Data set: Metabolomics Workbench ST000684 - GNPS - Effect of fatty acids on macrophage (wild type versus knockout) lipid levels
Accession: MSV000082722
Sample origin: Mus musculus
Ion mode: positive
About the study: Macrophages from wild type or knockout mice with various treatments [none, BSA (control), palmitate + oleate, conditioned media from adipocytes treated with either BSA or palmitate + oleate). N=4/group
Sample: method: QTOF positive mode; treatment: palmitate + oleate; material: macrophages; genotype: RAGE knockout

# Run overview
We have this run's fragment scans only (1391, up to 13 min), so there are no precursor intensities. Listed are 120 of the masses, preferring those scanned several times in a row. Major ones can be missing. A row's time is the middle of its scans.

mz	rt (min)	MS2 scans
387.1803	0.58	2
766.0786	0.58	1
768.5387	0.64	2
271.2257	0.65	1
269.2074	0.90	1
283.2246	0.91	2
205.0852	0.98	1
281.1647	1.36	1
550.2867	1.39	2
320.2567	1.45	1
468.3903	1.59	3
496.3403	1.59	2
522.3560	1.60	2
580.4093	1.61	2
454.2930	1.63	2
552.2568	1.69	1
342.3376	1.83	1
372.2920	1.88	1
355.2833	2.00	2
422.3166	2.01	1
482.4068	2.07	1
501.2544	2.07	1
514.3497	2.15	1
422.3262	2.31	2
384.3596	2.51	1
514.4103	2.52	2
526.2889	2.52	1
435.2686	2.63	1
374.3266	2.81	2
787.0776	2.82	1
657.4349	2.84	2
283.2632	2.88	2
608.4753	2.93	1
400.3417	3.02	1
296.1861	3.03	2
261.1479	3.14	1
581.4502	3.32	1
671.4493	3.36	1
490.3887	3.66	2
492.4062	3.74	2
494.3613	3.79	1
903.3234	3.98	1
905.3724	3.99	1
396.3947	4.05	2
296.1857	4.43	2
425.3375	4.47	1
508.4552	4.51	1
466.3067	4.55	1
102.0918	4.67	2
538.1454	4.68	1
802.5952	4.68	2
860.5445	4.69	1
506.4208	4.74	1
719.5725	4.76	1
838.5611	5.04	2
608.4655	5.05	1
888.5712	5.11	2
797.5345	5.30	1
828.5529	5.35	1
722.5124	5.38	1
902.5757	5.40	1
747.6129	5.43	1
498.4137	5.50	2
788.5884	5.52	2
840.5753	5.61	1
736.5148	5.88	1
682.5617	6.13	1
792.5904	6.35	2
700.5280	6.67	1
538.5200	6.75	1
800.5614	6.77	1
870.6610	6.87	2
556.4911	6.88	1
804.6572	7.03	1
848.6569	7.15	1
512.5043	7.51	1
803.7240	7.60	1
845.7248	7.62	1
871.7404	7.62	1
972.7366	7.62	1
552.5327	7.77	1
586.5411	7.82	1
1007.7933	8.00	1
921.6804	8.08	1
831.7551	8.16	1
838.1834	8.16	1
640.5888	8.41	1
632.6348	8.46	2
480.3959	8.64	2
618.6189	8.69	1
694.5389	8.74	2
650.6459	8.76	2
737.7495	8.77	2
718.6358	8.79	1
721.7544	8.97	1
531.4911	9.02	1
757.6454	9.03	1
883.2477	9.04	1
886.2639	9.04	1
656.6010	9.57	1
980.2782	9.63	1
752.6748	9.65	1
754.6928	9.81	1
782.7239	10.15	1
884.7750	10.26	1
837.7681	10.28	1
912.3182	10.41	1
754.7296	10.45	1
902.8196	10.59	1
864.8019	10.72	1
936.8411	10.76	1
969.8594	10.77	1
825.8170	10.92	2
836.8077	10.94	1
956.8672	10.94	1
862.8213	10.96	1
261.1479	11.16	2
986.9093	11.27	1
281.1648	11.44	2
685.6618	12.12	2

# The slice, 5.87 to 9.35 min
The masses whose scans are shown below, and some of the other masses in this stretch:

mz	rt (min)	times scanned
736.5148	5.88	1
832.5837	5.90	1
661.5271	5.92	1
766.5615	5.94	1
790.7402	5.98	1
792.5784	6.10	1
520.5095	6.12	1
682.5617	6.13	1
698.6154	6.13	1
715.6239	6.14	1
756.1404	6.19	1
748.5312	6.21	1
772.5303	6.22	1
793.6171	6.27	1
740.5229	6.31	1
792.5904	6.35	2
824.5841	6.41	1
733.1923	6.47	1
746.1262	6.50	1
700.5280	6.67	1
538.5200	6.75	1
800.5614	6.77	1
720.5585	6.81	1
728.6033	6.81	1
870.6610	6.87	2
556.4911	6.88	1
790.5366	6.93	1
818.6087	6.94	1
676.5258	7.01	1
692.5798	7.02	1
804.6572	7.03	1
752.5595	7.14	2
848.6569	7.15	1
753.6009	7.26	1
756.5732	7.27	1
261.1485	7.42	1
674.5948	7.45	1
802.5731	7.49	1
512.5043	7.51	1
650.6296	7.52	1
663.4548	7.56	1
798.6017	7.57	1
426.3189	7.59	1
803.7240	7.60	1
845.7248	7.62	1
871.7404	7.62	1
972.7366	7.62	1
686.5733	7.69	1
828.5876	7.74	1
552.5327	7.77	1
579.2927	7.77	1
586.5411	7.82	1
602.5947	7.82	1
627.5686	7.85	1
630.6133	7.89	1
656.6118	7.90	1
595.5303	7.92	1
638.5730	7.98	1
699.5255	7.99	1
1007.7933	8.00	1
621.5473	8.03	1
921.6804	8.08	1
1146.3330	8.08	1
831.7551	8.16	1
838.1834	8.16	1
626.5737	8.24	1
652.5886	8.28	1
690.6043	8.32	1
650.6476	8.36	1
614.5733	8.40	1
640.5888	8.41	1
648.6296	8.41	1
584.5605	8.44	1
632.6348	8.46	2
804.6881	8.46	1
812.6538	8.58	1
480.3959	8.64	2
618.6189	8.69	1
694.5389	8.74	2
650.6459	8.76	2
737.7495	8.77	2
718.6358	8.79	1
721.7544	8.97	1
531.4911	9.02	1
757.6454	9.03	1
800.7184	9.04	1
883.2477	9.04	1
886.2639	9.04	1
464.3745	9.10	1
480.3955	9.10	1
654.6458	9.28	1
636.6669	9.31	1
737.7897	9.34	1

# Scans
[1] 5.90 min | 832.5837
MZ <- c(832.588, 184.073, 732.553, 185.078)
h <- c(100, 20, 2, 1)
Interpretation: Ion C48H83NO8P+, likely [M+H]+ of C48H82NO8P; structure open. Class: Glycerophospholipids.
Peak formulas, by exact mass:
832.588 = precursor
184.073 = C5H15NO4P+

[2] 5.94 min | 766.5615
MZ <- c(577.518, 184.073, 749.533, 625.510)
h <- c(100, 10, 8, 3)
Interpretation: phosphatidylglycerol (or its isomer BMP); PG 34:1; C40H77O10P; [M+NH4]+.
Peak formulas, by exact mass:
749.533 = C40H78O10P+ (loss of NH3)
577.518 = C37H69O4+

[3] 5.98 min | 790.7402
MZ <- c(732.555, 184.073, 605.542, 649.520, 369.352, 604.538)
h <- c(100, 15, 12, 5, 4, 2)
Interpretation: Best ion formula, uncertain: C54H96NO2+. Some main peaks are unassigned, so the spectrum may be mixed.

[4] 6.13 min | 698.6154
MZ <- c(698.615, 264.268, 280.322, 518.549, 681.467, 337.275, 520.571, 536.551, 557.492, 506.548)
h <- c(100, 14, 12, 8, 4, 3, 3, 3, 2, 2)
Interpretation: Precursor loses C6H12O6 to 518.549. No confident formula. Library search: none.

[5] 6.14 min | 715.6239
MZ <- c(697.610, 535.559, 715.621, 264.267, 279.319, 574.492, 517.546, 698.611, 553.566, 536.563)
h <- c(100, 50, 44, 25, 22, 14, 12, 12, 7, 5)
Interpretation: Best ion formula, uncertain: C46H83O5+.

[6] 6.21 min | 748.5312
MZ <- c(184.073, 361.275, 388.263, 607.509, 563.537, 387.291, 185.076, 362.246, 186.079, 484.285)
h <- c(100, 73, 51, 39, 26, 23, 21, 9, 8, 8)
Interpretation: Composition C43H75NO7P+; not identified further. Class: Glycerophospholipids.
Peak formulas, by exact mass:
607.509 = C41H67O3+ (loss of C2H8NO4P)
563.537 = C37H71O3+ (loss of C6H4NO4P)
484.285 = C25H43NO6P+
388.263 = C27H34NO+
387.291 = C25H39O3+
361.275 = C23H37O3+
184.073 = C5H15NO4P+

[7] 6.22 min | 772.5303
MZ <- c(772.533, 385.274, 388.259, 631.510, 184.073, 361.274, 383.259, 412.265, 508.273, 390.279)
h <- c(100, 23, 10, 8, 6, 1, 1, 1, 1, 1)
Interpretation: Precursor loses C2H8NO4P to 631.510. No confident formula. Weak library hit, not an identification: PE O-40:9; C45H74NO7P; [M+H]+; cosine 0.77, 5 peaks. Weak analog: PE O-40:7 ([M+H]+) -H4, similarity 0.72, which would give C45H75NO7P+.

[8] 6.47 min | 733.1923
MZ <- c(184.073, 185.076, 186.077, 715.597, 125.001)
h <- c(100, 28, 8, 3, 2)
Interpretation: No confident formula. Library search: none.

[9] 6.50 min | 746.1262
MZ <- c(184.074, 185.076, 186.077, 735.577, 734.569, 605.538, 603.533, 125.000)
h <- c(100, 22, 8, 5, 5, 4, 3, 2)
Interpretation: No confident formula. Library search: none.

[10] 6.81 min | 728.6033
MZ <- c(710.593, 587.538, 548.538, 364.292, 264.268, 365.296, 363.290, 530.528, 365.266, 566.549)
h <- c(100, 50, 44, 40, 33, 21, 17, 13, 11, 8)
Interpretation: Lipid: HexCer 18:1;O2/18:0 (C42H81NO8, [M+H]+).
Peak formulas, by exact mass:
710.593 = C42H80NO7+ (loss of H2O)
587.538 = C39H71O3+
566.549 = C36H72NO3+ (loss of C6H10O5)
548.538 = C36H70NO2+ (loss of C6H12O6)
530.528 = C36H68NO+ (loss of C6H14O7)
363.290 = C23H39O3+
264.268 = C18H34N+

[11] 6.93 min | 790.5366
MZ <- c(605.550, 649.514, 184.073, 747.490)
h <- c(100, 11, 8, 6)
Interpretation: Best ion formula, uncertain: C45H77NO8P+.
Peak formulas, by exact mass:
605.550 = C39H73O4+ (loss of C6H4NO4P)
184.073 = C5H15NO4P+

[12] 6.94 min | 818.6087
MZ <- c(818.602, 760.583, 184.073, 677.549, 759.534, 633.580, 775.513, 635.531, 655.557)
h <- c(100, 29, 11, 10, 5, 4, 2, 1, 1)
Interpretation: Best ion formula, uncertain: C48H85NO7P+.
Peak formulas, by exact mass:
818.602 = precursor
759.534 = C45H76O7P+ (loss of C3H9N)
633.580 = C41H77O4+ (loss of C7H8NO3P)
184.073 = C5H15NO4P+

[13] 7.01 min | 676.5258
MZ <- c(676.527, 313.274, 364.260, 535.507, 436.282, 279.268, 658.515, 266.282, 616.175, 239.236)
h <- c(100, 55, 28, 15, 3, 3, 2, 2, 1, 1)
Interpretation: A weak lead: PE O-32:1, C37H74NO7P, [M+H]+.
Peak formulas, by exact mass:
676.527 = precursor
535.507 = C35H67O3+ (loss of C2H8NO4P)
436.282 = C21H43NO6P+
364.260 = C18H39NO4P+
313.274 = C19H37O3+
279.268 = C19H35O+

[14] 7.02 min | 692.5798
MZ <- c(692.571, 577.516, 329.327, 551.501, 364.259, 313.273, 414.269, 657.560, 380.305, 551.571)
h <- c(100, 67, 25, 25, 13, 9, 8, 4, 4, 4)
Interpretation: Ranked ion formulas (unconfirmed): C42H78NO6+, score 0.12. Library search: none.

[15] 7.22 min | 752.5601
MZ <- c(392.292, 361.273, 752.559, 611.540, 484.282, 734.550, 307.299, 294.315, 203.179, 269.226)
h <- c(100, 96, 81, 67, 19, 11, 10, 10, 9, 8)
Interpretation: Lipid PE O-38:5 (C43H78NO7P, [M+H]+); chains and positions are not fixed.
Peak formulas, by exact mass:
752.559 = precursor
734.550 = C43H77NO6P+ (loss of H2O)
611.540 = C41H71O3+ (loss of C2H8NO4P)
484.282 = C25H43NO6P+
392.292 = C20H43NO4P+
361.273 = C23H37O3+
307.299 = C21H39O+
294.315 = C20H40N+
269.226 = C20H29+
203.179 = C15H23+

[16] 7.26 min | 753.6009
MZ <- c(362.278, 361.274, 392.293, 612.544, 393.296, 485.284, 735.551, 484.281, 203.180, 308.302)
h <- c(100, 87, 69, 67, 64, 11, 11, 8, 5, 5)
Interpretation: Ranked ion formulas (unconfirmed): C43H81N2O8+, score 0.15. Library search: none.

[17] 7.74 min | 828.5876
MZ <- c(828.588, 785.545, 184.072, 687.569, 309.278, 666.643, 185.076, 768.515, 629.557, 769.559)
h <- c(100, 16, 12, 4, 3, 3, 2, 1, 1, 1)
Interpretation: Best ion formula, uncertain: C47H84NNaO7P+.
Peak formulas, by exact mass:
828.588 = precursor
785.545 = C45H79NaO7P+ (loss of C2H5N)
309.278 = C20H37O2+

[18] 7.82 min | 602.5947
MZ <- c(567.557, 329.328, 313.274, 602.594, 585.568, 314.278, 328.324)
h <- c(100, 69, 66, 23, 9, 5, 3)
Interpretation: Precursor loses H2O + NH3 to 567.557. No confident formula. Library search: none.

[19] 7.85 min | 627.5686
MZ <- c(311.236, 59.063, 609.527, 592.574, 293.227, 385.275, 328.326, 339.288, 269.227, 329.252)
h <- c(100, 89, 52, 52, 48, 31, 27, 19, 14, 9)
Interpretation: Composition C37H75N2O5+; not identified further. This ion alone may not settle the call.

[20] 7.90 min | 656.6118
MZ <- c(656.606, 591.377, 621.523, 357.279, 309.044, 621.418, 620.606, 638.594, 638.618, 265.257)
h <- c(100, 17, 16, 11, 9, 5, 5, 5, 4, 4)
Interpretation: No confident formula. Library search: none.

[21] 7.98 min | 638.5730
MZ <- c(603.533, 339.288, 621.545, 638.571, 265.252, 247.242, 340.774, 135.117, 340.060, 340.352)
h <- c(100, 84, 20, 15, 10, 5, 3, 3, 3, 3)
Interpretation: The fragments point to diacylglycerol: DG 18:1_18:1, C39H72O5, [M+NH4]+.
Peak formulas, by exact mass:
638.571 = precursor
621.545 = C39H73O5+ (loss of NH3)
603.533 = C39H71O4+ (loss of H2O + NH3)
339.288 = C21H39O3+
265.252 = C18H33O+
247.242 = C18H31+

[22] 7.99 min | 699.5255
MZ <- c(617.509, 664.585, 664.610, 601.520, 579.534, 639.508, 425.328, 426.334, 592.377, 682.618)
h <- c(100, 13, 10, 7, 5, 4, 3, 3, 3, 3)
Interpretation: Reads as inorganic or metal-containing ion.

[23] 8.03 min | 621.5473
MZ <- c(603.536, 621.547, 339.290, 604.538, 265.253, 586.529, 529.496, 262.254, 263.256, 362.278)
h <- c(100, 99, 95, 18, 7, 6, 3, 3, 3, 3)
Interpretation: Comes out with scan 21, and the two masses fit one molecule, C39H72O5, as [M+NH4]+ there and [M+H]+ here. So this ion is probably C39H73O5+.
Peak formulas, by exact mass:
621.547 = precursor
603.536 = C39H71O4+ (loss of H2O)
339.290 = C21H39O3+
265.253 = C18H33O+

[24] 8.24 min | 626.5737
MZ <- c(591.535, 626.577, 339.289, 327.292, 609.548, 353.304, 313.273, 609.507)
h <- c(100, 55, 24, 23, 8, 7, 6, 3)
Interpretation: Precursor ion composition C38H76NO5+; no structure assigned.
Peak formulas, by exact mass:
626.577 = precursor
609.548 = C38H73O5+ (loss of NH3)
591.535 = C38H71O4+ (loss of H2O + NH3)
353.304 = C22H41O3+
339.289 = C21H39O3+
327.292 = C23H37N+•
313.273 = C19H37O3+

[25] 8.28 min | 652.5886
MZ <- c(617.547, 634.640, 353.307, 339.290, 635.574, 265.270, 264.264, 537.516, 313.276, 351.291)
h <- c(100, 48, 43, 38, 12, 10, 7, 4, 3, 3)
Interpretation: Composition C40H78NO5+; not identified further. Class: Glycerolipids.
Peak formulas, by exact mass:
617.547 = C40H73O4+ (loss of H2O + NH3)
353.307 = C25H39N+•
339.290 = C21H39O3+

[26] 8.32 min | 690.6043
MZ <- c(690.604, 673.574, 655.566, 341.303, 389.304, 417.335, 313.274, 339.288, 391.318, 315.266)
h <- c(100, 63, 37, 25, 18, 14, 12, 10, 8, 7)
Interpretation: Lipid: DG 40:4 (C43H76O5, [M+NH4]+).
Peak formulas, by exact mass:
690.604 = precursor
673.574 = C43H77O5+ (loss of NH3)
655.566 = C43H75O4+ (loss of H2O + NH3)
417.335 = C27H45O3+
389.304 = C25H41O3+
341.303 = C21H41O3+
339.288 = C21H39O3+
313.274 = C19H37O3+

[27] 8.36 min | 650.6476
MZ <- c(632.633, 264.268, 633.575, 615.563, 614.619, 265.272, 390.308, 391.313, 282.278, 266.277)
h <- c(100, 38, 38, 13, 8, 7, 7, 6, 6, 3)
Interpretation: Lipid: Cer 18:1;O2/24:0 (C42H83NO3, [M+H]+).
Peak formulas, by exact mass:
632.633 = C42H82NO2+ (loss of H2O)
282.278 = C18H36NO+
264.268 = C18H34N+

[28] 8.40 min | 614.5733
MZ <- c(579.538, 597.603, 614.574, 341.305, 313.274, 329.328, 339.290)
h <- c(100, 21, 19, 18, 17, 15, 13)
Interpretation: Best ion formula, uncertain: C37H76NO5+.
Peak formulas, by exact mass:
614.574 = precursor
579.538 = C37H71O4+ (loss of H2O + NH3)
341.305 = C21H41O3+
313.274 = C19H37O3+

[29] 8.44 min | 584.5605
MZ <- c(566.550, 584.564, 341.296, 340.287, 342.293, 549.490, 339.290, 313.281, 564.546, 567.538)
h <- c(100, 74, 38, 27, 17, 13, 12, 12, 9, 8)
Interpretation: Composition C36H74NO4+; not identified further.

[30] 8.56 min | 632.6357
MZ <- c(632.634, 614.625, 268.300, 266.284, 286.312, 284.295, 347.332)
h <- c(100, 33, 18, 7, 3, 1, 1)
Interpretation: Composition C42H82NO2+; not identified further.
Peak formulas, by exact mass:
632.634 = precursor
614.625 = C42H80NO+ (loss of H2O)
286.312 = C18H40NO+
268.300 = C18H38N+
266.284 = C18H36N+

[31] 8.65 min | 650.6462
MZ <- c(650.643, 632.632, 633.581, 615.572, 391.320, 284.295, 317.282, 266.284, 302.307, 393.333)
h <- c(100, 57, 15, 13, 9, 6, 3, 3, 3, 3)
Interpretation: Ion C42H84NO3+, likely [M+H]+ of C42H83NO3; structure open. Class: Sphingolipids.
Peak formulas, by exact mass:
650.643 = precursor
632.632 = C42H82NO2+ (loss of H2O)
284.295 = C18H38NO+
266.284 = C18H36N+

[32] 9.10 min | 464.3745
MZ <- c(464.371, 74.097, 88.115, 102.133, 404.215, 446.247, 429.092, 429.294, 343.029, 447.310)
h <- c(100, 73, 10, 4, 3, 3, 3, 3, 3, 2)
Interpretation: Small ions: 74.097 C4H12N+. Ranked ion formulas (unconfirmed): C28H50NO4+, score 0.24. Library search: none.

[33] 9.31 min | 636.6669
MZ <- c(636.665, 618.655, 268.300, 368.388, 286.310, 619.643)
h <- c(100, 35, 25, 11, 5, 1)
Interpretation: Composition C42H86NO2+; not identified further.
Peak formulas, by exact mass:
636.665 = precursor
618.655 = C42H84NO+ (loss of H2O)
368.388 = C24H50NO+
286.310 = C18H40NO+
268.300 = C18H38N+

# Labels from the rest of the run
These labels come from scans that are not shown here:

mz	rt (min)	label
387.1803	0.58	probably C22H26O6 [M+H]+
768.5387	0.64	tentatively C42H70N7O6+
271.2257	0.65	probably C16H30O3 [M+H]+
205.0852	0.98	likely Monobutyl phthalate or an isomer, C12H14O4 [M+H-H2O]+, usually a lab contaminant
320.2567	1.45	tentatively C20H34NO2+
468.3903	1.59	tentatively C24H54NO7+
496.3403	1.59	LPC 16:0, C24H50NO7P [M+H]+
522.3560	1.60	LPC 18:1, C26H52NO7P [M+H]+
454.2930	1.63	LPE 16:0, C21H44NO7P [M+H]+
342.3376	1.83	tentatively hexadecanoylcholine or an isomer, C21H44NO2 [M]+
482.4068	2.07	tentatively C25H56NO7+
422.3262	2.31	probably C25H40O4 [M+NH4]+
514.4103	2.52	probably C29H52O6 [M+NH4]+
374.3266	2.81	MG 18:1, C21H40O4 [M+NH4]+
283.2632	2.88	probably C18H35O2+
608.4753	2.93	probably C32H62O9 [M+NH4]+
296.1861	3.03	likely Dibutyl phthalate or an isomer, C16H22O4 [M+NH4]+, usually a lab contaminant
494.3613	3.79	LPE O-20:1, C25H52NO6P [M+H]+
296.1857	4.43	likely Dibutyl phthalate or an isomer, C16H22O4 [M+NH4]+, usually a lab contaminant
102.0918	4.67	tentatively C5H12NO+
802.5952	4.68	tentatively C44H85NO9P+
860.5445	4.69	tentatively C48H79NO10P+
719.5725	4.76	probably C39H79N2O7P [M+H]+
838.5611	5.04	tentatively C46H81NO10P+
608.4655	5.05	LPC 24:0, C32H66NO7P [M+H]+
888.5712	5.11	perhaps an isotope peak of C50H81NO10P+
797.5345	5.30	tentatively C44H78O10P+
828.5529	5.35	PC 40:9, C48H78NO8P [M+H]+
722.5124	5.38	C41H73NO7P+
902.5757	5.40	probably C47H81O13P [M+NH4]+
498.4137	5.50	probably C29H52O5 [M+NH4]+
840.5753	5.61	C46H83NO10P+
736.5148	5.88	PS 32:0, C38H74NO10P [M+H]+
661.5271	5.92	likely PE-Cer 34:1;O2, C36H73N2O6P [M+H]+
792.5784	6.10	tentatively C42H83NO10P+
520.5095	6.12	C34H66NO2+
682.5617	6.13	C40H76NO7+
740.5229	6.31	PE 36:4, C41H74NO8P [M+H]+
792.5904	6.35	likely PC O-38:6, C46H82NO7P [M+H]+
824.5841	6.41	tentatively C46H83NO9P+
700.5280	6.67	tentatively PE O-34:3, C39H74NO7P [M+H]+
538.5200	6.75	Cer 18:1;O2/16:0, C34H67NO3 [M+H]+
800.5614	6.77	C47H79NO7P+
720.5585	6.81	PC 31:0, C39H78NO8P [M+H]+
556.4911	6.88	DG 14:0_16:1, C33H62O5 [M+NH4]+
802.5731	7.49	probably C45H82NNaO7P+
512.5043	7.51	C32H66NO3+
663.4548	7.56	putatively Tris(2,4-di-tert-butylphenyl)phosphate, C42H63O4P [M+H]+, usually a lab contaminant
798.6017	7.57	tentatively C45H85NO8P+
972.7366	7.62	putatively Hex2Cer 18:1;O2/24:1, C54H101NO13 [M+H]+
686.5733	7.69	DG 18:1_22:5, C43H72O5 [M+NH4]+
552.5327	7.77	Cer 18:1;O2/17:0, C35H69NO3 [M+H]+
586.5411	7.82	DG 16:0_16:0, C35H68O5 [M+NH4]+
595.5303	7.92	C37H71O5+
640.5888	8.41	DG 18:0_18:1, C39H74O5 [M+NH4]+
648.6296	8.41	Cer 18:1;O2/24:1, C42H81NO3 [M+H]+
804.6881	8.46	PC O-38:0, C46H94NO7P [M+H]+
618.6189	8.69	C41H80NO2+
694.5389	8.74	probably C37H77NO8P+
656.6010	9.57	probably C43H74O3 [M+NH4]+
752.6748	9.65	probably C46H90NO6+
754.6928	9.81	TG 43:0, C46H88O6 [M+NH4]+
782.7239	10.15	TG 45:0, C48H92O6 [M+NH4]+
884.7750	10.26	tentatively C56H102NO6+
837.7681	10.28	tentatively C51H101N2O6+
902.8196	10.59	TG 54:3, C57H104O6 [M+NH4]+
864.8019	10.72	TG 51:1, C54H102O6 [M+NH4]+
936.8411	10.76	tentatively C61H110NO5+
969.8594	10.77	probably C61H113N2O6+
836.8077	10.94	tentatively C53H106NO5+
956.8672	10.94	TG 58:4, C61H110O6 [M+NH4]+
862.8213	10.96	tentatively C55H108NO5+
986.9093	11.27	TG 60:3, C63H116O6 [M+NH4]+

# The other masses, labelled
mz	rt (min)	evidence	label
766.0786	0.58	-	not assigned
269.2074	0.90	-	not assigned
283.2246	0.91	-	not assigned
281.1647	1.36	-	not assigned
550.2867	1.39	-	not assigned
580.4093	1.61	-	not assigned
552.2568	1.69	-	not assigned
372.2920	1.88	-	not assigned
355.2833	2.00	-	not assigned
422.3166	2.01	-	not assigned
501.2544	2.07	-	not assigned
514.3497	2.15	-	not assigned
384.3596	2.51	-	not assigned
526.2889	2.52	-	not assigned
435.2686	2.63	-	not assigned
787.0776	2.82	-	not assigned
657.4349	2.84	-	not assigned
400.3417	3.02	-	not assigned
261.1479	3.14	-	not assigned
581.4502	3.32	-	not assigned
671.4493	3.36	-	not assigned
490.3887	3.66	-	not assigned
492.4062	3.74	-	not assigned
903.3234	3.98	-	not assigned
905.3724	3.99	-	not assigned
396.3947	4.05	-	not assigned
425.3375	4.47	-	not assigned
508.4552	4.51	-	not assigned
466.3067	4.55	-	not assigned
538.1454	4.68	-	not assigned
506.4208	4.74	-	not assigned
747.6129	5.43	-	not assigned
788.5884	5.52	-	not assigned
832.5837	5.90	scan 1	probably C48H82NO8P [M+H]+
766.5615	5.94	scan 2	PG 34:1 or its isomer BMP, C40H77O10P [M+NH4]+
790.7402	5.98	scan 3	tentatively C54H96NO2+ (the spectrum may be mixed)
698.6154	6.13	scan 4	not assigned
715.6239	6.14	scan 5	tentatively C46H83O5+
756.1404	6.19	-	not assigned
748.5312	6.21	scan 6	C43H75NO7P+
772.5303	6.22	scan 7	not assigned
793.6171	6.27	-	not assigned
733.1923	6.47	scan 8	not assigned
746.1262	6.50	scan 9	not assigned
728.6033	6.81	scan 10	HexCer 18:1;O2/18:0, C42H81NO8 [M+H]+
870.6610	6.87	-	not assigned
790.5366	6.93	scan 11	tentatively C45H77NO8P+
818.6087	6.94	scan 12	tentatively C48H85NO7P+
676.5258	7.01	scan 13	tentatively PE O-32:1, C37H74NO7P [M+H]+
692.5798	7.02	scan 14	not assigned
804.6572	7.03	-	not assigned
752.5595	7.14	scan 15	PE O-38:5, C43H78NO7P [M+H]+
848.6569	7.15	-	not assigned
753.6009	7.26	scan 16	not assigned
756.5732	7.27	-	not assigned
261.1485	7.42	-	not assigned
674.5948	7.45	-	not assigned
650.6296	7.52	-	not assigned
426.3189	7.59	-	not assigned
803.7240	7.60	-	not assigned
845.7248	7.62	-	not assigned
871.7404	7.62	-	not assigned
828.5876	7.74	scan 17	tentatively C47H84NNaO7P+
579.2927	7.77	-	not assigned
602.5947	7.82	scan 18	not assigned
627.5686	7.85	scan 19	probably C37H75N2O5+
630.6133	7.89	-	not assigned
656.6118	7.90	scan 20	not assigned
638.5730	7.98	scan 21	DG 18:1_18:1, C39H72O5 [M+NH4]+
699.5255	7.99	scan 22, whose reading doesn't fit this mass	not assigned
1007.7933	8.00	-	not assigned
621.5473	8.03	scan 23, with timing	probably [M+H]+ of the molecule that gives 638.5730 (DG 18:1_18:1)
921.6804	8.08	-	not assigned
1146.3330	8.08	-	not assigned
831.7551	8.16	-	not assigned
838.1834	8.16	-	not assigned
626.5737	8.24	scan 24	C38H76NO5+
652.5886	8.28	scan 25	C40H78NO5+
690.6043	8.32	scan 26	DG 40:4, C43H76O5 [M+NH4]+
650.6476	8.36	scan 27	Cer 18:1;O2/24:0, C42H83NO3 [M+H]+
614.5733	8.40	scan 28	tentatively C37H76NO5+
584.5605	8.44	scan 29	probably C36H74NO4+
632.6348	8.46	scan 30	C42H82NO2+
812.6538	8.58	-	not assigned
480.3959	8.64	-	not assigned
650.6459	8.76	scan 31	probably C42H83NO3 [M+H]+
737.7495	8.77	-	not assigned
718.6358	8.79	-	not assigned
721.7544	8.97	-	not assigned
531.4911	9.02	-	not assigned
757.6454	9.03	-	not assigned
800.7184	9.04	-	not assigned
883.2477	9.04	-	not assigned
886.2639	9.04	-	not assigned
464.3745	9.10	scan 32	not assigned
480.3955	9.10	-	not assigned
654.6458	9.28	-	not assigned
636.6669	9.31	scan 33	C42H86NO2+
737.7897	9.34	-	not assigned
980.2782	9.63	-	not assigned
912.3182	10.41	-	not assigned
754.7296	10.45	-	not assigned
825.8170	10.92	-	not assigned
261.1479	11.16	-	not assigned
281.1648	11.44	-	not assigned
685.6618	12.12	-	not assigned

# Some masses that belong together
- At 7.98 min, 2 masses probably come from one molecule, DG 18:1_18:1 (C39H72O5): 638.5730 [M+NH4]+ and 621.5473 [M+H]+.